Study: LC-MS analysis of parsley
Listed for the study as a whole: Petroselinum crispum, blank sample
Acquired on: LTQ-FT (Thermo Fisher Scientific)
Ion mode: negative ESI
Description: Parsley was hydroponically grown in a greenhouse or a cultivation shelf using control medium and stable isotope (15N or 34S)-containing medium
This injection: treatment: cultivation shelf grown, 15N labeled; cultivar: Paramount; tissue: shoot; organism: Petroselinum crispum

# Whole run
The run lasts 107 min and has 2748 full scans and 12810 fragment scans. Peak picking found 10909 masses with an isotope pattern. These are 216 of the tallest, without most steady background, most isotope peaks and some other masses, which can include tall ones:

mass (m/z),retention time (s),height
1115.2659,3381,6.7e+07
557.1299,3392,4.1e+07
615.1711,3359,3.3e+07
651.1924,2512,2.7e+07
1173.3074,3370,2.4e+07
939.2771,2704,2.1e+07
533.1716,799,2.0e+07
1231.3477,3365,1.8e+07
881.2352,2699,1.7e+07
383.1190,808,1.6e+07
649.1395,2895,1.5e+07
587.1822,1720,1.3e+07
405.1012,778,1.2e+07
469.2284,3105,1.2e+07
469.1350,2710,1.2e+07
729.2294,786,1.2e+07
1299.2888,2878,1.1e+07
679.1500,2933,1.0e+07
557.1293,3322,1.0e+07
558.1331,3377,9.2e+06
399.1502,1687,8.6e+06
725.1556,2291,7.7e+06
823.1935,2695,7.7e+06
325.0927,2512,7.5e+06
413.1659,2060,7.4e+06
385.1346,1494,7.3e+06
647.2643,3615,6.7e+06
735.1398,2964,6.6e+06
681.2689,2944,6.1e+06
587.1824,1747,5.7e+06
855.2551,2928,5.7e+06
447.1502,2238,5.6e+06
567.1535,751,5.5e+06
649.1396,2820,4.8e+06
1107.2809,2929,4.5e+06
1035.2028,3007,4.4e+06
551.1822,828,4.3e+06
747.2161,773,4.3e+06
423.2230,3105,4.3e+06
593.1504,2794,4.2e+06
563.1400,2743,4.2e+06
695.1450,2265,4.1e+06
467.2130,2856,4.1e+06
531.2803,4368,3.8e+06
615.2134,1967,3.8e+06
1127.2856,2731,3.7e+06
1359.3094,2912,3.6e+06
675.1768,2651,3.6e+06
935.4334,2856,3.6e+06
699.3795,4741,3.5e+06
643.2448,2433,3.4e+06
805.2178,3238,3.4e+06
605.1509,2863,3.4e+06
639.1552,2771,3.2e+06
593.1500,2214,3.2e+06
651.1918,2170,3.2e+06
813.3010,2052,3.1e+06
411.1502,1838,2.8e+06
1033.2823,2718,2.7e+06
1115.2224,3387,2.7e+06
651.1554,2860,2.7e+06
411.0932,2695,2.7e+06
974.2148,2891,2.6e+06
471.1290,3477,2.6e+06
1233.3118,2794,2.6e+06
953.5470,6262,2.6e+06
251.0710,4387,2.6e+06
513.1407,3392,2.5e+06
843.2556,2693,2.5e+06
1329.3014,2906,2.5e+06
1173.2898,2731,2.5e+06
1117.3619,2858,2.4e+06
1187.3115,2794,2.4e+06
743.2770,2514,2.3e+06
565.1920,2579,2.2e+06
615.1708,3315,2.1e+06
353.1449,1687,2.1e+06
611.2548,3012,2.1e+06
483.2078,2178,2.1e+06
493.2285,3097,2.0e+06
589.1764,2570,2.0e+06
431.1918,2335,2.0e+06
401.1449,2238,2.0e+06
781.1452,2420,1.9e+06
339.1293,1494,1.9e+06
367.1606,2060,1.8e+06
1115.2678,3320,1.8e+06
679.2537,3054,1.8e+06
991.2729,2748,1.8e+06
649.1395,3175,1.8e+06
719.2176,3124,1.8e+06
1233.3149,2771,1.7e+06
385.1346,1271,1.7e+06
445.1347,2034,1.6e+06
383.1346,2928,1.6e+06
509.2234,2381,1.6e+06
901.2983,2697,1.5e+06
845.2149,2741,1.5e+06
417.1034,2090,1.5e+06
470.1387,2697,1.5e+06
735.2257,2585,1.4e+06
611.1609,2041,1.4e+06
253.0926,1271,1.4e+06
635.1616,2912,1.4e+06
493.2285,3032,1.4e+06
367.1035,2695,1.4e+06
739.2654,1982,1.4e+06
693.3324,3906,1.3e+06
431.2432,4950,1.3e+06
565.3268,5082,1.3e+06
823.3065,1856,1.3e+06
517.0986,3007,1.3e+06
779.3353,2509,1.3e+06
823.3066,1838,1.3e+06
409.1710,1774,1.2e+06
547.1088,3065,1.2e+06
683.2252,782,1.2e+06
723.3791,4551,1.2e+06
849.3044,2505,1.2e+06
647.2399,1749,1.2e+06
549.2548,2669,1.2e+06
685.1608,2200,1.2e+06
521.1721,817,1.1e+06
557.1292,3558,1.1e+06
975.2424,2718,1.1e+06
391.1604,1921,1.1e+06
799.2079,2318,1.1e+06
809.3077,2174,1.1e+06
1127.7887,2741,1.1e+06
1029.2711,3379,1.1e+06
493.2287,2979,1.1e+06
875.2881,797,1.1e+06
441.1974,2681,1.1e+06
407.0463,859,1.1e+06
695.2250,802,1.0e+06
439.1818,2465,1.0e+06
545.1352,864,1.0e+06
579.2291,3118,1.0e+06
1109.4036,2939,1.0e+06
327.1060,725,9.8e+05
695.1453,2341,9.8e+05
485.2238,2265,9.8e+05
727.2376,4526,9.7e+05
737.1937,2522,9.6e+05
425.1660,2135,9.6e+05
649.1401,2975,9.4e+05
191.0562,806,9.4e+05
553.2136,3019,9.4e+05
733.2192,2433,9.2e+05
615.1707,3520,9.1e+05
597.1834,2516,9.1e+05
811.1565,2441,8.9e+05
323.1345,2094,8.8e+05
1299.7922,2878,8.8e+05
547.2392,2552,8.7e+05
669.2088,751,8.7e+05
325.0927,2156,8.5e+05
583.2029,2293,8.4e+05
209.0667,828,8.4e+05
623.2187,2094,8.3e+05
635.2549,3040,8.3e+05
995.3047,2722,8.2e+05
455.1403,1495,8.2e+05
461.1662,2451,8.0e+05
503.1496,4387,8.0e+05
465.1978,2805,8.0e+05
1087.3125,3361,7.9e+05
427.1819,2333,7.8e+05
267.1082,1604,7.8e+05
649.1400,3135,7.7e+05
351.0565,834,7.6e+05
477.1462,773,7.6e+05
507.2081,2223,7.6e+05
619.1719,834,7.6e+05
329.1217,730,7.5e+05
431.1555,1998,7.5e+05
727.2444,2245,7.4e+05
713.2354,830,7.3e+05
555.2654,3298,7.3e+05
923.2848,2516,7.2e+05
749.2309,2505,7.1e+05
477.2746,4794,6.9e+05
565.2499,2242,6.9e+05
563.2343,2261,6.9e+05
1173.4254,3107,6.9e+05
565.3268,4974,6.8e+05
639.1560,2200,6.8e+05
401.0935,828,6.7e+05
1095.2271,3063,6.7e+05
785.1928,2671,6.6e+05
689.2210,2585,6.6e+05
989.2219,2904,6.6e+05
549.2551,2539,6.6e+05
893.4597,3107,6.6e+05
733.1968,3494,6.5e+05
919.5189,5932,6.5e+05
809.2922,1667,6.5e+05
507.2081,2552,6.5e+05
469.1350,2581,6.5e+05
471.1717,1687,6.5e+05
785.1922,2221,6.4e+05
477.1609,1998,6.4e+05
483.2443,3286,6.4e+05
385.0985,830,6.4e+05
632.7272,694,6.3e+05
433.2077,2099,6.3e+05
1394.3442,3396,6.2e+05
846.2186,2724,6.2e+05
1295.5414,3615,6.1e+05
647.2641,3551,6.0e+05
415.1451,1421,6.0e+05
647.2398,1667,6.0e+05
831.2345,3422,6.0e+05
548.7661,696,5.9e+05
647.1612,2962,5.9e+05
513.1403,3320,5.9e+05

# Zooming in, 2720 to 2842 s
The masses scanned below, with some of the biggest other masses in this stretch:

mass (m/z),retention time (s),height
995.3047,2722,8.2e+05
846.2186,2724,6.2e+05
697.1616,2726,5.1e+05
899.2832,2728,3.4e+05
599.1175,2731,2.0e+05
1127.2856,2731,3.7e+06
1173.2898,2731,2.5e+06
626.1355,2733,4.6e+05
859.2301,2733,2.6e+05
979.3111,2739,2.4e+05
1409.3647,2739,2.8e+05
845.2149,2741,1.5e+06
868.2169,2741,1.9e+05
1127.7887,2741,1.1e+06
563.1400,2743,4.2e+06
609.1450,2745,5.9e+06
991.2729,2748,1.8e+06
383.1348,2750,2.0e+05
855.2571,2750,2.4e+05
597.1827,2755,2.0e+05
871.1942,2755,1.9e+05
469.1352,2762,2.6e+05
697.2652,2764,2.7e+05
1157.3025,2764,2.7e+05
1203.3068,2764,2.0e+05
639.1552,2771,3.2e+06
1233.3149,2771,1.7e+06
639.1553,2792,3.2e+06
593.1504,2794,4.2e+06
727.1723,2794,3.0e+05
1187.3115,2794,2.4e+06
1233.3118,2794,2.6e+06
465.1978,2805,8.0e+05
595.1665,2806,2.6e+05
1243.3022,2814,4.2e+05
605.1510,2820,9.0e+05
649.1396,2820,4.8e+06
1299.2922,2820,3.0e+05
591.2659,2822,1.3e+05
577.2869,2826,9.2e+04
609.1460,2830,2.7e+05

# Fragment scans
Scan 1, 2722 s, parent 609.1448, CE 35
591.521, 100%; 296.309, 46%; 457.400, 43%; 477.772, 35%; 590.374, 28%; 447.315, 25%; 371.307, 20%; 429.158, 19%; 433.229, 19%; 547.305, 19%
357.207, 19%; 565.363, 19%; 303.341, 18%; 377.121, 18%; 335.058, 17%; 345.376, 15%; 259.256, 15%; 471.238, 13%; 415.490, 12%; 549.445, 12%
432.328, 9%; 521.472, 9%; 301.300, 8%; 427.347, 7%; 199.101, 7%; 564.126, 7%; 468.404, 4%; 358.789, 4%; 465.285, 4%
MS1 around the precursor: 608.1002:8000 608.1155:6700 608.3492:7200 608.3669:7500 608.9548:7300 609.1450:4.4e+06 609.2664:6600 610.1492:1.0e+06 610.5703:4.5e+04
Best ion formula, uncertain: C27H29O16-. Much of the strong signal is not assigned to this ion.

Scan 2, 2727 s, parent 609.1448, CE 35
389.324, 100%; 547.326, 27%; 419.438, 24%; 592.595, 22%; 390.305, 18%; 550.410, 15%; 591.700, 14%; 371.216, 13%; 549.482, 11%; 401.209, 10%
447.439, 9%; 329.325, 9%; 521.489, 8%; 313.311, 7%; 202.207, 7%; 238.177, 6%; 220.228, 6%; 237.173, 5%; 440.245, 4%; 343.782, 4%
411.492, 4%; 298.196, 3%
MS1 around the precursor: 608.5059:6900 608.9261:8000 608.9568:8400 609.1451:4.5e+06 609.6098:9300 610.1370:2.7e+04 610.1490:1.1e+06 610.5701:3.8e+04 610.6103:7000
Best ion formula, uncertain: C27H29O16-. A better scan would help confirm this. Much of the strong signal is not assigned to this ion.

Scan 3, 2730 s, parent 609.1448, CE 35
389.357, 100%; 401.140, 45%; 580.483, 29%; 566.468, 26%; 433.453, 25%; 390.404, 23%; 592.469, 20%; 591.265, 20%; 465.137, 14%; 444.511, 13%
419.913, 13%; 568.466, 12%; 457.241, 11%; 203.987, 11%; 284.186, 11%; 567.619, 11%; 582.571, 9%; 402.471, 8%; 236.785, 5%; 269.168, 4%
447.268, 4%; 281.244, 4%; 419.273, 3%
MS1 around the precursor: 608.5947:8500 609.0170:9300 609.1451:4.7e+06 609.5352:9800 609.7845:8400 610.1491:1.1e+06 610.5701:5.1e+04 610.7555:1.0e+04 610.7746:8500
Best ion formula, uncertain: C27H29O16-. A better scan would help confirm this. Much of the strong signal is not assigned to this ion.

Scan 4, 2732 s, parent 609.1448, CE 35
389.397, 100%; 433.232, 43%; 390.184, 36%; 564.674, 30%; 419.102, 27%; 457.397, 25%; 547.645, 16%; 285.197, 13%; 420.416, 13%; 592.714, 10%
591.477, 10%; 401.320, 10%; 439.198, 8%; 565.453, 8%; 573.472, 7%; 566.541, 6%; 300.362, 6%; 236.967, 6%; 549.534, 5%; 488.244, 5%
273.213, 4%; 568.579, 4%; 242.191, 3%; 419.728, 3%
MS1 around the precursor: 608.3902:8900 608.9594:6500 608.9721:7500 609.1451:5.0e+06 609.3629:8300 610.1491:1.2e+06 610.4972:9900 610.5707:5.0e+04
Best ion formula, uncertain: C27H29O16-. Much of the strong signal is not assigned to this ion.

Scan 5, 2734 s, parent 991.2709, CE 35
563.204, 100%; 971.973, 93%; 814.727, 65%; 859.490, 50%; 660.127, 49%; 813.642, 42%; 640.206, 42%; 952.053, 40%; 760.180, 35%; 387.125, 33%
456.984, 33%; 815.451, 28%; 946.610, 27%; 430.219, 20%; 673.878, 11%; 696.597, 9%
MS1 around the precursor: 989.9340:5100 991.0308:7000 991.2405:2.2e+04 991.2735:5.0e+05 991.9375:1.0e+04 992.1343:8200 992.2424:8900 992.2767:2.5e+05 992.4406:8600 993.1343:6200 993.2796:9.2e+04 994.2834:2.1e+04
Best ion formula, uncertain: C45H51O25-. A better scan would help confirm this. Much of the strong signal is not assigned to this ion.

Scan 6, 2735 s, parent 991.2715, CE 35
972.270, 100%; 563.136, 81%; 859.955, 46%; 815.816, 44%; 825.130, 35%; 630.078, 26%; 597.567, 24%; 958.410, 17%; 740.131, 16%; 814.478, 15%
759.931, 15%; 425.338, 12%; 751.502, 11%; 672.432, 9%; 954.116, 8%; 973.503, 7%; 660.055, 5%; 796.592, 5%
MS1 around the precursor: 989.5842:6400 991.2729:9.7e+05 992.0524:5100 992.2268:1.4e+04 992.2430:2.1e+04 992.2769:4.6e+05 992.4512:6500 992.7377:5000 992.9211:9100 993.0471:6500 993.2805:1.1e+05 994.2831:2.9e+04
Best ion formula, uncertain: C45H51O25-. A better scan would help confirm this. Much of the strong signal is not assigned to this ion.

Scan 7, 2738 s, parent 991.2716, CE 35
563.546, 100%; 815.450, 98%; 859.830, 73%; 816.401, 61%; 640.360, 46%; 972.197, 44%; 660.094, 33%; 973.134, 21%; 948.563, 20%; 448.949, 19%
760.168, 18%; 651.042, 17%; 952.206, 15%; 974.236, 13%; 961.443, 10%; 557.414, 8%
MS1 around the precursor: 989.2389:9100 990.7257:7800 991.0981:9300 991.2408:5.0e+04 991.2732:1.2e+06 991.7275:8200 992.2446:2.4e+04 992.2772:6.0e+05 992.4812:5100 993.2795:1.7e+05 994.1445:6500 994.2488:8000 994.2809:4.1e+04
C45H51O25-; most likely C43H48O23 as [M+CH3COO]-. No structure assigned. Much of the strong signal is not assigned to this ion.

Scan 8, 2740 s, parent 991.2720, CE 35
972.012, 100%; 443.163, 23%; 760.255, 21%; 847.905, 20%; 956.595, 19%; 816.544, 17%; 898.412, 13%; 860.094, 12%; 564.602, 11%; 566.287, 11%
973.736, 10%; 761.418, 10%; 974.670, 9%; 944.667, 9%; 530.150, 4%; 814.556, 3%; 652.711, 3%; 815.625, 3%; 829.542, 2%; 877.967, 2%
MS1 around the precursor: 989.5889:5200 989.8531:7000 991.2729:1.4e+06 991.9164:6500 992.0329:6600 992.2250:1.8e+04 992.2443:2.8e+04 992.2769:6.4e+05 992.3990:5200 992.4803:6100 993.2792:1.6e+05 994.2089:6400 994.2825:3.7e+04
C45H51O25-; most likely C43H48O23 as [M+CH3COO]-. No structure assigned. Much of the strong signal is not assigned to this ion.

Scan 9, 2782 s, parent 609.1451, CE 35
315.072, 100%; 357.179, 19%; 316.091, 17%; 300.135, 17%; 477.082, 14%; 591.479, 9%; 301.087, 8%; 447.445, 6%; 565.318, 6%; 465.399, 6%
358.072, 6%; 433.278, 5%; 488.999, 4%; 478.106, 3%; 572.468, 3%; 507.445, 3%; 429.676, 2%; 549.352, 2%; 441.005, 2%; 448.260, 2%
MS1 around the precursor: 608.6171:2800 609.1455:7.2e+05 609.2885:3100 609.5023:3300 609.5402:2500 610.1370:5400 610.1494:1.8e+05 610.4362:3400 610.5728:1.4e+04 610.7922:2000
The ion is C27H29O16-. Confidence 0.96.
Annotated peaks:
  301.087 = C20H13O3-
  315.072 = C13H15O9-
  477.082 = C25H17O10-

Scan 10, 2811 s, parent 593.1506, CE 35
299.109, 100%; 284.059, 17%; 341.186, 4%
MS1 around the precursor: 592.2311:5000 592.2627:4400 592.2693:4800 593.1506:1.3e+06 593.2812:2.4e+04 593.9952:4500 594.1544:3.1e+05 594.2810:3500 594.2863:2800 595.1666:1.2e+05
Best ion formula, uncertain: C27H29O15-. A better scan would help confirm this. Confidence 0.89.
Annotated peaks:
  299.109 = C21H15O2-

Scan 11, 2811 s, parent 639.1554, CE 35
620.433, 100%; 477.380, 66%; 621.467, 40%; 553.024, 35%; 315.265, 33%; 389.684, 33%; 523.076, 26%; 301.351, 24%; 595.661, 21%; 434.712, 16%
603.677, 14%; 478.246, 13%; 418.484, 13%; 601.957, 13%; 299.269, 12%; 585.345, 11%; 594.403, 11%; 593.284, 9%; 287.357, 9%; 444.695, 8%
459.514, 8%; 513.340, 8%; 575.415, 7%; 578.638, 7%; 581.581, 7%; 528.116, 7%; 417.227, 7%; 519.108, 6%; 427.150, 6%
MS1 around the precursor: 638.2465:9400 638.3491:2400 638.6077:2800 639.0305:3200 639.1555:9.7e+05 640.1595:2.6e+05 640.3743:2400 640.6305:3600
Best ion formula, uncertain: C28H31O17-. Much of the strong signal is not assigned to this ion.

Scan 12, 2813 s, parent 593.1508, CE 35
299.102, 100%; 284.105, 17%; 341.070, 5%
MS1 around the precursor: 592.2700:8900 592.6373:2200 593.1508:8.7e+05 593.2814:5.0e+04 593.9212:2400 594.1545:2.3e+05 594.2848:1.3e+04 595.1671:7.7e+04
Best ion formula, uncertain: C27H29O15-. A better scan would help confirm this. Much of the strong signal is not assigned to this ion.

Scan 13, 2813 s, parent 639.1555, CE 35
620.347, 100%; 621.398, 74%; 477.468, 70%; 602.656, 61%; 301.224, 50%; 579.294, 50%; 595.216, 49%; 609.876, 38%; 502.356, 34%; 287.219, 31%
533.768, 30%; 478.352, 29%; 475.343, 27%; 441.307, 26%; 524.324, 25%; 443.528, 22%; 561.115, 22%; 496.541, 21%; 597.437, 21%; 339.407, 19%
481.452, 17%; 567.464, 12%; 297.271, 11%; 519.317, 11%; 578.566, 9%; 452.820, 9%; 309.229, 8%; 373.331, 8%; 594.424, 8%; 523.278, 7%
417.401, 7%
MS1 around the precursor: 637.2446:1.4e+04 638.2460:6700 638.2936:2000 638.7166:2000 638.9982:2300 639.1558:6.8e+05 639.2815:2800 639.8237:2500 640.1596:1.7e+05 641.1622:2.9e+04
Best ion formula, uncertain: C28H31O17-. Much of the strong signal is not assigned to this ion.

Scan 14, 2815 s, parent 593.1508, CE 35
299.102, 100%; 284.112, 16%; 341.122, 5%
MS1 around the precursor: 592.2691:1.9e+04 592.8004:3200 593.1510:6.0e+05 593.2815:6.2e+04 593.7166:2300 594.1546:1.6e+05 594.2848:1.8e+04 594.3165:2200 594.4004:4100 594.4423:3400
Best ion formula, uncertain: C27H29O15-. A better scan would help confirm this. Much of the strong signal is not assigned to this ion.

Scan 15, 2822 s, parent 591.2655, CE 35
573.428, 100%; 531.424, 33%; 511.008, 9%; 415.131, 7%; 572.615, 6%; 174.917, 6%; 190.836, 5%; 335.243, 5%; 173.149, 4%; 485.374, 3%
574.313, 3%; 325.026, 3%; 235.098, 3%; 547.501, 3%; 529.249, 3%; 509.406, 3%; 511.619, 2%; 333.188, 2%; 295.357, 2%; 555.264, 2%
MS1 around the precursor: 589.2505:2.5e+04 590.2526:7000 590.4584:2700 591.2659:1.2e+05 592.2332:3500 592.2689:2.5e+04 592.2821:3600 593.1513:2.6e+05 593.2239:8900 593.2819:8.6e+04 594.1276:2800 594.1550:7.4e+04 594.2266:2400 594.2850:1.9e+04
Best ion formula, uncertain: C27H43O14-. Much of the strong signal is not assigned to this ion.

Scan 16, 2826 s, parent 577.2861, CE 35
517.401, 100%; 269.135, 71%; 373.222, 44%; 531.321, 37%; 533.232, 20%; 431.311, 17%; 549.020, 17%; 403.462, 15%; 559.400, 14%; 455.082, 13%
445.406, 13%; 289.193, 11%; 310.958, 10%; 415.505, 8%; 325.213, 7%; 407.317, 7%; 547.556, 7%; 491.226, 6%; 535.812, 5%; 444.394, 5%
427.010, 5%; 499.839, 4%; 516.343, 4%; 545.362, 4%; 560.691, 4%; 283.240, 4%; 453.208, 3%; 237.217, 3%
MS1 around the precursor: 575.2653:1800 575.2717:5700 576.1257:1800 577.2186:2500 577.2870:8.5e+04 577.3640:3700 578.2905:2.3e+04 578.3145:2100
Best ion formula, uncertain: C27H45O13-. Much of the strong signal is not assigned to this ion.

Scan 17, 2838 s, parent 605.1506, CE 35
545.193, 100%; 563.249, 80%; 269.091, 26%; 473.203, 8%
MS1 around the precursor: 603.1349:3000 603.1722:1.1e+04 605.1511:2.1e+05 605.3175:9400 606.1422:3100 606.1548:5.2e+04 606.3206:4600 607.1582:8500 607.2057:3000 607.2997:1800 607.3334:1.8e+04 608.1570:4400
Best ion formula, uncertain: C28H29O15-. A better scan would help confirm this. Much of the strong signal is not assigned to this ion.

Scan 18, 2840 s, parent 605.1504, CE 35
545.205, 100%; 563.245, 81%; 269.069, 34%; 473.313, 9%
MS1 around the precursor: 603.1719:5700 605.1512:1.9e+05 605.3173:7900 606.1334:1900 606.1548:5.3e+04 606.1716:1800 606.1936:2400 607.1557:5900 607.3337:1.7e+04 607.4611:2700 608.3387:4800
Best ion formula, uncertain: C28H29O15-. A better scan would help confirm this. Much of the strong signal is not assigned to this ion.

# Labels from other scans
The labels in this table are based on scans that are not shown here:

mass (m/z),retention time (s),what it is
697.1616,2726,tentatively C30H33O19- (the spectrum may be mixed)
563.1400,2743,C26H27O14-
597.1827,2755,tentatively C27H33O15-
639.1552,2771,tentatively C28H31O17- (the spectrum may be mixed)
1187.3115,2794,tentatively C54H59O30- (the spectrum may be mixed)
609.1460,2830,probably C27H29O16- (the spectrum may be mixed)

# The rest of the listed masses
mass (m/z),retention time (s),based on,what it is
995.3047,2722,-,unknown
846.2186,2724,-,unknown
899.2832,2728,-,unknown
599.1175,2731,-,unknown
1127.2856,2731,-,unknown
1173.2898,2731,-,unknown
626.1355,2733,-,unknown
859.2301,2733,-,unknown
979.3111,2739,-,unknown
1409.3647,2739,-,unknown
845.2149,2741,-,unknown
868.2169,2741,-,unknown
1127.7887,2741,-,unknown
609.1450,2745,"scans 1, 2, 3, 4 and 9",tentatively C27H29O16- (the spectrum may be mixed)
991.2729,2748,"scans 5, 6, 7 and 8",probably C43H48O23 [M+CH3COO]- (the spectrum may be mixed)
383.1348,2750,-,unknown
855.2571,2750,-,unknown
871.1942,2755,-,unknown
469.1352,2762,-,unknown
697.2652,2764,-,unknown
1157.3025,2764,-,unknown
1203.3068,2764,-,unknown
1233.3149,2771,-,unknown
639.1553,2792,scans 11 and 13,tentatively C28H31O17- (the spectrum may be mixed)
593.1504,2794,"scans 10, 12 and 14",tentatively C27H29O15-
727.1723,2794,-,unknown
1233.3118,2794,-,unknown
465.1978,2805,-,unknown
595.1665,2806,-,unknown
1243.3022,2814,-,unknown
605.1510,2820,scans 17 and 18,tentatively C28H29O15- (the spectrum may be mixed)
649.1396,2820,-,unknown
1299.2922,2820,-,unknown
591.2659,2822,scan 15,tentatively C27H43O14- (the spectrum may be mixed)
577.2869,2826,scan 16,tentatively C27H45O13- (the spectrum may be mixed)